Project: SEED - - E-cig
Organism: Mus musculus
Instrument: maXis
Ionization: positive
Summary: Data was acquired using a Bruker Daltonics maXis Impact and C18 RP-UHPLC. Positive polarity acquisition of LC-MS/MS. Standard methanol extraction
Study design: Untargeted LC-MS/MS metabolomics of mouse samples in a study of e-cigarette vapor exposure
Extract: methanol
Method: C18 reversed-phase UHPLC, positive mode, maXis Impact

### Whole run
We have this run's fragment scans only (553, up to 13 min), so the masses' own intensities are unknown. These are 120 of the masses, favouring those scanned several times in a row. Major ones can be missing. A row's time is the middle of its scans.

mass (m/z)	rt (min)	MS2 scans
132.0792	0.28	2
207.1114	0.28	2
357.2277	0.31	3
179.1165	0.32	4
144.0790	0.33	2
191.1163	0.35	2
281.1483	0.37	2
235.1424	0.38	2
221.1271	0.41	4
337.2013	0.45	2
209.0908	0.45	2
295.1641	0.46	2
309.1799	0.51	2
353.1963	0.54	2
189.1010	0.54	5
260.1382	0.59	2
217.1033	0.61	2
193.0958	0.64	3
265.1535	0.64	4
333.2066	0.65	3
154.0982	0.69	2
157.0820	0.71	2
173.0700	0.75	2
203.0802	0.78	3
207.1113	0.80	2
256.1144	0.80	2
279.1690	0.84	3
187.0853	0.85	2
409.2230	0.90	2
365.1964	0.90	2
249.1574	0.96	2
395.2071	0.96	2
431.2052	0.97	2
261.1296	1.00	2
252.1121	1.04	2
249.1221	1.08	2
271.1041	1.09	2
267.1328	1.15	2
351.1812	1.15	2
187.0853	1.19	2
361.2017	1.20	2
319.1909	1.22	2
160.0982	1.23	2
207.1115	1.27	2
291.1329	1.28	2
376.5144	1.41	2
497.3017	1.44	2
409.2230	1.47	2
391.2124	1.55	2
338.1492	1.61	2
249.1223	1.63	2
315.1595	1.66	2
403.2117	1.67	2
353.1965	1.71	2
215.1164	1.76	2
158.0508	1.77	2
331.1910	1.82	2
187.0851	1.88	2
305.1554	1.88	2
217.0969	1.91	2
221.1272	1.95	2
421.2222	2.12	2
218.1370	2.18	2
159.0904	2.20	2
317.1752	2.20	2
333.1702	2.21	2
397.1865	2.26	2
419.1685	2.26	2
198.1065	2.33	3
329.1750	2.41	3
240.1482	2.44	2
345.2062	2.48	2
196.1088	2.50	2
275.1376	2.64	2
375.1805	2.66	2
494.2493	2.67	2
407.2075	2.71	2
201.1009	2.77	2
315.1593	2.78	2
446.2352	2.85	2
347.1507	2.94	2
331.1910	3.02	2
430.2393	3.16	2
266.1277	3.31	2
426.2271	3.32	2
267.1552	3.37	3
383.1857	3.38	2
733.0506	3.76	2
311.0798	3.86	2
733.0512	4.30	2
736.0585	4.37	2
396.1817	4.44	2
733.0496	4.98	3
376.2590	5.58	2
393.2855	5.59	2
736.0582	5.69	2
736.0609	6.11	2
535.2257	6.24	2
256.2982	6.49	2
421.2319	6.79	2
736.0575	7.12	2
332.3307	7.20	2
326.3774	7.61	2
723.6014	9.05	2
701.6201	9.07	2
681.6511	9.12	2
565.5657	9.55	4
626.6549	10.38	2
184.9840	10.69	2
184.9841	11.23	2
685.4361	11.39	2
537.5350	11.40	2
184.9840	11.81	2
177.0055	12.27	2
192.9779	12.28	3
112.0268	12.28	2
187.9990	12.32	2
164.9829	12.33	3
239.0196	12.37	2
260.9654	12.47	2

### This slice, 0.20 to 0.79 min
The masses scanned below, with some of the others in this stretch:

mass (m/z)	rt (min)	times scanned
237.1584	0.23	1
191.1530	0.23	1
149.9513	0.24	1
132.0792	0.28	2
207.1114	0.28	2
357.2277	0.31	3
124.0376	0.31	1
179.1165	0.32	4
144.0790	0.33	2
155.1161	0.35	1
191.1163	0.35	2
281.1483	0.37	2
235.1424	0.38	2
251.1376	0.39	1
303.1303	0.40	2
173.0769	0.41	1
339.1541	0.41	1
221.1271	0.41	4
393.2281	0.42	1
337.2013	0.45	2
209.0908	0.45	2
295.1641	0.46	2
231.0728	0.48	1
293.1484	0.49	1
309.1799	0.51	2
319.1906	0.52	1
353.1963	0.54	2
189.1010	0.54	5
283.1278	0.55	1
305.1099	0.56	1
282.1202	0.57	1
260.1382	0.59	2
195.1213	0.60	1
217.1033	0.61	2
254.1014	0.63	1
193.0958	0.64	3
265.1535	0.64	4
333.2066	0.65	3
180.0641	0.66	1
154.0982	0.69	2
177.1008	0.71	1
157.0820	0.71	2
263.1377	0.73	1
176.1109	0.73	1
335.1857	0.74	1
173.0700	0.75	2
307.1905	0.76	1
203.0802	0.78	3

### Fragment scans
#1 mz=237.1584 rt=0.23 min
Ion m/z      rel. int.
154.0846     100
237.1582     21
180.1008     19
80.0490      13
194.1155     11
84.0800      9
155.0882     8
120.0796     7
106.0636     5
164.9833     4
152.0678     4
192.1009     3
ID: Ranked ion formulas (unconfirmed): C13H21N2O2+ 0.28. Fragments with one fitting formula: 154.0846 C8H12NO2+, 120.0796 C8H10N+, 106.0636 C7H8N+, 84.0800 C5H10N+, 80.0490 C5H6N+.

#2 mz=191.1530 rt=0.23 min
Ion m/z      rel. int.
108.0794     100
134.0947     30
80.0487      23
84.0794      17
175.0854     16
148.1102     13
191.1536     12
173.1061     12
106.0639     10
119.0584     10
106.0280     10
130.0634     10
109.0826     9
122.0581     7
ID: Ion formula probably C12H19N2+.
Candidates for C12H18N2 [M+H]+, with the chance of each:
  2-methyl-5-[(2S)-1-methylpiperidin-2-yl]pyridine, Cc1ccc(C2CCCCN2C)cn1, p=0.14
  3-ethyl-5-(1-methylpyrrolidin-2-yl)pyridine, CCc1cncc(C2CCCN2C)c1, p=0.04
  none of these, p=0.82
Annotated peaks:
  80.0487 C5H6N+
  84.0794 C5H10N+
  106.0639 C7H8N+ (C5H11N lost)
  108.0794 C7H10N+ (C5H9N lost)
  119.0584 C7H7N2+ (C5H12 lost)
  134.0947 C9H12N+ (C3H7N lost)
  148.1102 C10H14N+ (C2H5N lost)
  191.1536 C12H19N2+ (precursor)

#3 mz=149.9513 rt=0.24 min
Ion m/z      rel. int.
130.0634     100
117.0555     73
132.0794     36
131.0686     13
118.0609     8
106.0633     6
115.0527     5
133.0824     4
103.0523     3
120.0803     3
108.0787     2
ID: Reads as inorganic or metal-containing ion. This scan alone may not settle the call.

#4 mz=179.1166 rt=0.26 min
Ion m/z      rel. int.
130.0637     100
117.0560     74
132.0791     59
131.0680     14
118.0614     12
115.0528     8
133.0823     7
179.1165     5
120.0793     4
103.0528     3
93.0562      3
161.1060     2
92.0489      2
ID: The ion is C10H15N2O+. Likely class: Pyridines and derivatives.
Annotated peaks:
  115.0528 C9H7+
  117.0560 C8H7N+•
  120.0793 C8H10N+ (C2H5NO lost)
  179.1165 C10H15N2O+ (precursor)

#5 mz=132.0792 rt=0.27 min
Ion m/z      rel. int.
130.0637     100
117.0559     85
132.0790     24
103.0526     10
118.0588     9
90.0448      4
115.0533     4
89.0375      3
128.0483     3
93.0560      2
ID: The ion is C9H10N+. May be an in-source fragment.

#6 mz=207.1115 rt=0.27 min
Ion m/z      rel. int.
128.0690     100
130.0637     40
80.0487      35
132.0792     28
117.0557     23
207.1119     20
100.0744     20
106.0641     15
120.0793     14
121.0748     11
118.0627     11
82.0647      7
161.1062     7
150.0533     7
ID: Likely formula C11H14N2O2 ([M+H]+, ion C11H15N2O2+).
Candidates for C11H14N2O2 [M+H]+, with the chance of each:
  2-[(2S)-2-pyridin-3-ylpyrrolidin-1-yl]acetic acid, O=C(O)CN1CCCC1c1cccnc1, p=0.11
  1-methyl-5-pyridin-3-ylpyrrolidine-2-carboxylic acid, CN1C(C(=O)O)CCC1c1cccnc1, p=0.04
  none of these, p=0.85
Annotated peaks:
  80.0487 C5H6N+
  82.0647 C5H8N+
  100.0744 C5H10NO+
  106.0641 C7H8N+
  117.0557 C8H7N+•
  120.0793 C8H10N+ (C3H5NO2 lost)
  121.0748 C7H9N2+ (C4H6O2 lost)
  128.0690 C6H10NO2+ (C5H5N lost)
  150.0533 C8H8NO2+ (C3H7N lost)
  161.1062 C10H13N2+ (CH2O2 lost)
  207.1119 C11H15N2O2+ (precursor)

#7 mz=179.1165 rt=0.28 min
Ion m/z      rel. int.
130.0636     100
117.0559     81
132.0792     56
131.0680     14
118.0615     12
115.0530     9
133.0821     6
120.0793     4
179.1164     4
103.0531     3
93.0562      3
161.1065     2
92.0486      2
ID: The ion is C10H15N2O+. Likely class: Pyridines and derivatives.
Annotated peaks:
  115.0530 C9H7+
  117.0559 C8H7N+•
  120.0793 C8H10N+ (C2H5NO lost)
  179.1164 C10H15N2O+ (precursor)

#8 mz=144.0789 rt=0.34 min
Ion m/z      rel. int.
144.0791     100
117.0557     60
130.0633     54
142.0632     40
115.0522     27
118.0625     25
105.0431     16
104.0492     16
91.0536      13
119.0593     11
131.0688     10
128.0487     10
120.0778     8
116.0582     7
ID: The ion is C10H10N+.
Annotated peaks:
  91.0536 C7H7+ (C3H3N lost)
  104.0492 C7H6N+ (C3H4 lost)
  115.0522 C9H7+ (CH3N lost)
  117.0557 C8H7N+•
  128.0487 C9H6N+ (CH4 lost)
  144.0791 C10H10N+ (precursor)

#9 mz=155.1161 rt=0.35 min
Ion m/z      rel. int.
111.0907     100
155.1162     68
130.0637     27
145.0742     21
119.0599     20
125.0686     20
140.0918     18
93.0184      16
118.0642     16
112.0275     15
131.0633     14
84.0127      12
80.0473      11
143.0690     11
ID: Fragments with one fitting formula: 111.0907 C6H11N2+.

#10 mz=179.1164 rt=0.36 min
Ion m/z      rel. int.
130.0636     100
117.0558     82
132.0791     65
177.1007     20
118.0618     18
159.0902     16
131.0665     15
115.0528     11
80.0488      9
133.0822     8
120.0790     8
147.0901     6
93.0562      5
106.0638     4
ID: The ion is C10H15N2O+. Likely class: Pyridines and derivatives.
Annotated peaks:
  80.0488 C5H6N+ (C5H9NO lost)
  106.0638 C7H8N+ (C3H7NO lost)
  115.0528 C9H7+
  117.0558 C8H7N+•
  120.0790 C8H10N+ (C2H5NO lost)
  147.0901 C9H11N2+ (CH4O lost)

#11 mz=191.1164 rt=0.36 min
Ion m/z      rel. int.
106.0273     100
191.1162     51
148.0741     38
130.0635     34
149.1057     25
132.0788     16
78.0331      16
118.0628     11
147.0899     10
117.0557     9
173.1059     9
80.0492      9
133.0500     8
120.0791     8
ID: Likely formula C11H14N2O ([M+H]+, ion C11H15N2O+).
Candidates for C11H14N2O [M+H]+, with the chance of each:
  (1-methylpyrrolidin-3-yl)-pyridin-3-ylmethanone, CN1CCC(C(=O)c2cccnc2)C1, p=0.33
  none of these, p=0.67
Annotated peaks:
  78.0331 C5H4N+
  80.0492 C5H6N+
  106.0273 C6H4NO+ (C5H11N lost)
  120.0791 C8H10N+ (C3H5NO lost)
  147.0899 C9H11N2+ (C2H4O lost)
  148.0741 C9H10NO+ (C2H5N lost)
  149.1057 C9H13N2+ (C2H2O lost)
  173.1059 C11H13N2+ (H2O lost)
  191.1162 C11H15N2O+ (precursor)

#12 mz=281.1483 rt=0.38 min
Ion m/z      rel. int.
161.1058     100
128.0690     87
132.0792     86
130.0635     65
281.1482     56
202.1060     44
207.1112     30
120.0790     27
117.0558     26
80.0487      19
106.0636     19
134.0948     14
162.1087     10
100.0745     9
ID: Ranked ion formulas (unconfirmed): C14H21N2O4+ 0.20. Fragments with one fitting formula: 161.1058 C10H13N2+, 134.0948 C9H12N+, 120.0790 C8H10N+, 106.0636 C7H8N+, 100.0745 C5H10NO+, 80.0487 C5H6N+. Possible markers: 120.0790 (phenylalanine immonium).

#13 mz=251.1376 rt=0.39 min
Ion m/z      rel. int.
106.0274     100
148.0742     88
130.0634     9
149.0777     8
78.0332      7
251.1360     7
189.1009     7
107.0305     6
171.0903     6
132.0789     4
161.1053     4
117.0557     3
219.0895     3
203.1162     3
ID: Ion formula probably C13H19N2O3+.
Annotated peaks:
  78.0332 C5H4N+
  106.0274 C6H4NO+
  148.0742 C9H10NO+
  189.1009 C11H13N2O+ (C2H6O2 lost)
  251.1360 C13H19N2O3+ (precursor)

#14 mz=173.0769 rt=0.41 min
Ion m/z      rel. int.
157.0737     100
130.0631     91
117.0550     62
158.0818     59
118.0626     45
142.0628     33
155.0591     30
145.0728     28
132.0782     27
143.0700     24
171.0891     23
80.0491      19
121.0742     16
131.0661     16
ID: Fragments with one fitting formula: 121.0742 C7H9N2+.

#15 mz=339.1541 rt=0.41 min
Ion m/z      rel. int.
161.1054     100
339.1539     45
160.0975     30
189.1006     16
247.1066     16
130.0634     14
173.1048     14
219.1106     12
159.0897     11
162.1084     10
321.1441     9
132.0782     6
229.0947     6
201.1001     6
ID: Fragments with one fitting formula: 173.1048 C11H13N2+, 161.1054 C10H13N2+.

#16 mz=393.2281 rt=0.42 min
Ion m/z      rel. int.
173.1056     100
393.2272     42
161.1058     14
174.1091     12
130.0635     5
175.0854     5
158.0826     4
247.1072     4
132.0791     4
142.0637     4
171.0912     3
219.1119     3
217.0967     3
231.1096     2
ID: Fragments with one fitting formula: 173.1056 C11H13N2+, 161.1058 C10H13N2+.

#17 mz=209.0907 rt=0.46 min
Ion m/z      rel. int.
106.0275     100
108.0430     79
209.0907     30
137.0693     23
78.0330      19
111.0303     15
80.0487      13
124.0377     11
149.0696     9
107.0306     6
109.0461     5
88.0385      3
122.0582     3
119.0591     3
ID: [M+H]+ of C10H12N2O3, probably 3-[methyl(pyridine-3-carbonyl)amino]propanoic acid, CN(CCC(=O)O)C(=O)c1cccnc1. Likely class: Pyridines and derivatives.
Candidates for C10H12N2O3 [M+H]+, with the chance of each:
  3-[methyl(pyridine-3-carbonyl)amino]propanoic acid, CN(CCC(=O)O)C(=O)c1cccnc1, p=0.74
  none of these, p=0.26
Annotated peaks:
  78.0330 C5H4N+
  80.0487 C5H6N+
  106.0275 C6H4NO+
  108.0430 C6H6NO+
  111.0303 C5H5NO2+•
  124.0377 C6H6NO2+ (C4H7NO lost)
  137.0693 C7H9N2O+ (C3H4O2 lost)
  149.0696 C8H9N2O+ (C2H4O2 lost)
  209.0907 C10H13N2O3+ (precursor)

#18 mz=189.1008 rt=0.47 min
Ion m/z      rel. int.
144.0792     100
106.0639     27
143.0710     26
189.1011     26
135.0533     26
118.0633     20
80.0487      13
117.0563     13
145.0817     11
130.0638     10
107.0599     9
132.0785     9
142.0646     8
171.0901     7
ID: The ion is C11H13N2O+. Likely class: Pyridines and derivatives.
Annotated peaks:
  80.0487 C5H6N+
  106.0639 C7H8N+ (C4H5NO lost)
  107.0599 C6H7N2+ (C5H6O lost)
  117.0563 C8H7N+•
  118.0633 C8H8N+ (C3H5NO lost)
  135.0533 C7H7N2O+ (C4H6 lost)
  143.0710 C10H9N+•
  144.0792 C10H10N+ (CH3NO lost)
  189.1011 C11H13N2O+ (precursor)

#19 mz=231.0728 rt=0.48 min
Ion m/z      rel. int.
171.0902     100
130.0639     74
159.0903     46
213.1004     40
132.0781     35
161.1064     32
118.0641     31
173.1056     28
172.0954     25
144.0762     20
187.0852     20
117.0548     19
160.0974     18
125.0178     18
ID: Appears at about the same time as scan 17, and together they fit one molecule, C10H12N2O3, as [M+H]+ there and [M+Na]+ here. The ion is then C10H12N2NaO3+.

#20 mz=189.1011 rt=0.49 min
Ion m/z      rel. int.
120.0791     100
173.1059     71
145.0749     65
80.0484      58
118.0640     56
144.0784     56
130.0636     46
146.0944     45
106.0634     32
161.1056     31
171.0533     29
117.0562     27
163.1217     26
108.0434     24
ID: Likely formula C11H12N2O ([M+H]+, ion C11H13N2O+).
Candidates for C11H12N2O [M+H]+, with the chance of each:
  N-pent-4-ynylpyridine-3-carboxamide, C#CCCCNC(=O)c1cccnc1, p=0.09
  N-pent-4-ynylpyridine-4-carboxamide, C#CCCCNC(=O)c1ccncc1, p=0.05
  none of these, p=0.86
Annotated peaks:
  80.0484 C5H6N+
  106.0634 C7H8N+ (C4H5NO lost)
  108.0434 C6H6NO+ (C5H7N lost)
  117.0562 C8H7N+•
  118.0640 C8H8N+ (C3H5NO lost)
  120.0791 C8H10N+ (C3H3NO lost)
  144.0784 C10H10N+ (CH3NO lost)
  145.0749 C9H9N2+ (C2H4O lost)
  146.0944 C10H12N+ (HNCO lost)
  161.1056 C10H13N2+ (CO lost)

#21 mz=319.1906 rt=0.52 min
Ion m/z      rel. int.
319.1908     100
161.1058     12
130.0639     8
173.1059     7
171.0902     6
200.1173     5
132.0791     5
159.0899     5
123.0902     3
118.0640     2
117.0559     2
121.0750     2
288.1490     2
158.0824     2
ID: Neutral losses: CH5N to 288.1490. Fragments with one fitting formula: 161.1058 C10H13N2+, 123.0902 C7H11N2+, 121.0750 C7H9N2+, 118.0640 C8H8N+.

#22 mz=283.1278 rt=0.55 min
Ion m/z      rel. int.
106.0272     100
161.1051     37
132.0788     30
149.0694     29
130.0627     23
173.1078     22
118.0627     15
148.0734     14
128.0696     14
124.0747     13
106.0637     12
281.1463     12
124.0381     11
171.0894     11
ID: Ranked ion formulas (unconfirmed): C14H15N6O+ 0.12. Fragments with one fitting formula: 161.1051 C10H13N2+, 128.0696 C6H10NO2+, 124.0747 C7H10NO+, 124.0381 C6H6NO2+, 106.0637 C7H8N+.

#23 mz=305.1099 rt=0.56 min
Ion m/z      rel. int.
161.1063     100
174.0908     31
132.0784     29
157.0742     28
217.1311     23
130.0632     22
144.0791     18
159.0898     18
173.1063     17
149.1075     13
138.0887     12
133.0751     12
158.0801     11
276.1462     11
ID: Fragments with one fitting formula: 157.0742 C10H9N2+, 144.0791 C10H10N+.

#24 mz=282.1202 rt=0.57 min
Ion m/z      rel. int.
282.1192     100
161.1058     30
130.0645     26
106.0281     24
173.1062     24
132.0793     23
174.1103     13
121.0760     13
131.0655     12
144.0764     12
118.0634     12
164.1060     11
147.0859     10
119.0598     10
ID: Fragments with one fitting formula: 164.1060 C10H14NO+, 161.1058 C10H13N2+, 118.0634 C8H8N+.

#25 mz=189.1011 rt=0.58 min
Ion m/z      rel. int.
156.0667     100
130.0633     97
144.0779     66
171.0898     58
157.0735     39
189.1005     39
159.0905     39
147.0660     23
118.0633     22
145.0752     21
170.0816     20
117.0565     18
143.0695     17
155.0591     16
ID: The ion is C11H13N2O+.
Annotated peaks:
  117.0565 C8H7N+•
  118.0633 C8H8N+ (C3H5NO lost)
  145.0752 C9H9N2+ (C2H4O lost)
  147.0660 C9H9NO+•
  155.0591 C10H7N2+
  156.0667 C10H8N2+•
  157.0735 C10H9N2+ (CH4O lost)
  170.0816 C11H10N2+•
  189.1005 C11H13N2O+ (precursor)

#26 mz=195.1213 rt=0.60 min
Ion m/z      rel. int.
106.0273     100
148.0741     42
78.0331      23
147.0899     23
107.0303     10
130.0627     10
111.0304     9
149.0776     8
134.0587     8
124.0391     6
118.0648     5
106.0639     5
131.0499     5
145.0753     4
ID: Fragments with one fitting formula: 147.0899 C9H11N2+, 106.0639 C7H8N+, 78.0331 C5H4N+.

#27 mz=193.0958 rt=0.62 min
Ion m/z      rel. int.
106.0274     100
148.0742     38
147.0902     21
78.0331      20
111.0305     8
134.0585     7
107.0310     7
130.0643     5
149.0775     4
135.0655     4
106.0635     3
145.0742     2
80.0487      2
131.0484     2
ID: Likely formula C10H12N2O2 ([M+H]+, ion C10H13N2O2+).
Candidates for C10H12N2O2 [M+H]+, with the chance of each:
  3-(4-Formylaminobutyryl)pyridine, O=CNCCCC(=O)c1cccnc1, p=0.48
  none of these, p=0.52
Annotated peaks:
  78.0331 C5H4N+
  106.0274 C6H4NO+ (C4H9NO lost)
  134.0585 C8H8NO+ (C2H5NO lost)
  147.0902 C9H11N2+ (CH2O2 lost)
  148.0742 C9H10NO+ (CH3NO lost)

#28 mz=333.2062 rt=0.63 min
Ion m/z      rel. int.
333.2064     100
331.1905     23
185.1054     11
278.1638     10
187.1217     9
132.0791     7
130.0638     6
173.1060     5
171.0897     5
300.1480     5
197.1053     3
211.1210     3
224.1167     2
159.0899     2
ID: Likely calcium adduct ion: CaC17H31N3O+.

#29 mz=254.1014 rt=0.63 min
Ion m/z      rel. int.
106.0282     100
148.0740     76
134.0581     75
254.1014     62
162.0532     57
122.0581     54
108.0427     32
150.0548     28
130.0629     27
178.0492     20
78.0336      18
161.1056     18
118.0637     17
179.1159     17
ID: Likely formula C13H11N5O ([M+H]+, ion C13H12N5O+).
Annotated peaks:
  78.0336 C5H4N+
  106.0282 C6H4NO+
  108.0427 C6H6NO+
  118.0637 C8H8N+
  122.0581 C7H8NO+
  134.0581 C8H8NO+
  148.0740 C9H10NO+
  254.1014 C13H12N5O+ (precursor)

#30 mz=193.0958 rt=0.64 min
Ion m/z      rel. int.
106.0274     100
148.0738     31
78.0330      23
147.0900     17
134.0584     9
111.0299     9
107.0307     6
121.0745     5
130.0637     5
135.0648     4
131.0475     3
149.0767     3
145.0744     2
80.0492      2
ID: Likely formula C10H12N2O2 ([M+H]+, ion C10H13N2O2+).
Candidates for C10H12N2O2 [M+H]+, with the chance of each:
  3-(4-Formylaminobutyryl)pyridine, O=CNCCCC(=O)c1cccnc1, p=0.48
  none of these, p=0.52
Annotated peaks:
  78.0330 C5H4N+
  106.0274 C6H4NO+ (C4H9NO lost)
  121.0745 C7H9N2+ (C3H4O2 lost)
  134.0584 C8H8NO+ (C2H5NO lost)
  147.0900 C9H11N2+ (CH2O2 lost)
  148.0738 C9H10NO+ (CH3NO lost)

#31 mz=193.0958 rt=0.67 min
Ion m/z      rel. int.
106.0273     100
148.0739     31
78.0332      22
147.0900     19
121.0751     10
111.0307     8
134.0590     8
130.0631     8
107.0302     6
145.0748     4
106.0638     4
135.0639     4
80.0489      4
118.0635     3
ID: Likely formula C10H12N2O2 ([M+H]+, ion C10H13N2O2+).
Candidates for C10H12N2O2 [M+H]+, with the chance of each:
  3-(4-Formylaminobutyryl)pyridine, O=CNCCCC(=O)c1cccnc1, p=0.48
  none of these, p=0.52
Annotated peaks:
  78.0332 C5H4N+
  106.0273 C6H4NO+ (C4H9NO lost)
  106.0638 C7H8N+ (C3H5NO2 lost)
  121.0751 C7H9N2+ (C3H4O2 lost)
  134.0590 C8H8NO+ (C2H5NO lost)
  145.0748 C9H9N2+ (CH4O2 lost)
  147.0900 C9H11N2+ (CH2O2 lost)
  148.0739 C9H10NO+ (CH3NO lost)

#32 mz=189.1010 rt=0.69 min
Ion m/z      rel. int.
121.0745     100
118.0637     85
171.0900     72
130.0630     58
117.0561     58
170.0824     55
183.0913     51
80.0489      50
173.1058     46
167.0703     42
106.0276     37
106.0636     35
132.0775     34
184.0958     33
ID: Likely formula C11H12N2O ([M+H]+, ion C11H13N2O+).
Candidates for C11H12N2O [M+H]+, with the chance of each:
  Antipyrine, Cc1cc(=O)n(-c2ccccc2)n1C, p=0.26
  N'-Formylanatabine, O=CN1CC=CCC1c1cccnc1, p=0.07
  O=CN1CCC=CC1c1cccnc1 (in silico), p=0.04
  none of these, p=0.63
Annotated peaks:
  80.0489 C5H6N+
  106.0276 C6H4NO+ (C5H9N lost)
  106.0636 C7H8N+ (C4H5NO lost)
  117.0561 C8H7N+•
  118.0637 C8H8N+ (C3H5NO lost)
  121.0745 C7H9N2+ (C4H4O lost)
  170.0824 C11H10N2+•

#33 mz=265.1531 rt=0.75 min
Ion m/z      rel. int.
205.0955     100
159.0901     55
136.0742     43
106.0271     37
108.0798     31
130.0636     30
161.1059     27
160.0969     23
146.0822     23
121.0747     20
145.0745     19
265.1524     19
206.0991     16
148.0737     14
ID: Ranked ion formulas (unconfirmed): C14H21N2O3+ 0.31. Fragments with one fitting formula: 161.1059 C10H13N2+, 145.0745 C9H9N2+, 136.0742 C8H10NO+, 121.0747 C7H9N2+, 108.0798 C7H10N+. Possible markers: 136.0742 (tyrosine immonium).

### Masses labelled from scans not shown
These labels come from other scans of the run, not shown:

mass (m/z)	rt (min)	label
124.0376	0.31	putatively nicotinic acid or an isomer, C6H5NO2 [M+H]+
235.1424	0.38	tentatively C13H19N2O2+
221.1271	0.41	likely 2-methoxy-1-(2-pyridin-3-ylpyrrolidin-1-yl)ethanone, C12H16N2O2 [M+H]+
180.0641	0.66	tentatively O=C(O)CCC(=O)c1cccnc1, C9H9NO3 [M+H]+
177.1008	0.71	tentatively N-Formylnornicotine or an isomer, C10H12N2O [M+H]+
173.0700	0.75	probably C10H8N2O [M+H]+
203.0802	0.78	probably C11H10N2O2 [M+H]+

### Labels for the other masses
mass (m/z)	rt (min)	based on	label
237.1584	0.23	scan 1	unlabelled
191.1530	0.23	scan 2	tentatively C12H19N2+
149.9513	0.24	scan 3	probably an inorganic or metal-containing ion
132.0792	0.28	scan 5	probably C9H10N+
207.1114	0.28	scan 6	probably C11H14N2O2 [M+H]+
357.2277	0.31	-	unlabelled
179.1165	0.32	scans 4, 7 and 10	C10H15N2O+
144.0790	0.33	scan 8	C10H10N+
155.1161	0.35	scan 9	unlabelled
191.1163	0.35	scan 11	probably C11H14N2O [M+H]+
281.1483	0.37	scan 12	unlabelled
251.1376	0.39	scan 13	tentatively C13H19N2O3+
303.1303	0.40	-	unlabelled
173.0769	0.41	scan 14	unlabelled
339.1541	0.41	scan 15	unlabelled
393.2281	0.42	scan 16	unlabelled
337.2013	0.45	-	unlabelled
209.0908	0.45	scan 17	likely 3-[methyl(pyridine-3-carbonyl)amino]propanoic acid, C10H12N2O3 [M+H]+
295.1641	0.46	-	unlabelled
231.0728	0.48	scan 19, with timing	probably [M+Na]+ of the molecule that gives 209.0908 (C10H12N2O3)
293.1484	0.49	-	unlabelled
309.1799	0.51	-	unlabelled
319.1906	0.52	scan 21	unlabelled
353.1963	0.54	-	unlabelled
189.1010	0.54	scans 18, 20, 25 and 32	probably C11H12N2O [M+H]+
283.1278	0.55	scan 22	unlabelled
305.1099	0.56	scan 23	unlabelled
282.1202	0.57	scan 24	unlabelled
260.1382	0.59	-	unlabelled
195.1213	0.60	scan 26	unlabelled
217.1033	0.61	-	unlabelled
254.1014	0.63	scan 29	probably C13H11N5O [M+H]+
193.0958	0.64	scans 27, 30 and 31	probably C10H12N2O2 [M+H]+
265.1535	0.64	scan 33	unlabelled
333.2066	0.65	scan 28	probably a calcium adduct ion
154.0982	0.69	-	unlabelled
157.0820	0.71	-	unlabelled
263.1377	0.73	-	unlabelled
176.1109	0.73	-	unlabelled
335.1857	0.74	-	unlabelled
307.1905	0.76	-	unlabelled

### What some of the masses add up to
- At 0.45 min, 2 masses probably come from one molecule, likely 3-[methyl(pyridine-3-carbonyl)amino]propanoic acid (C10H12N2O3): 209.0908 [M+H]+ and 231.0728 [M+Na]+.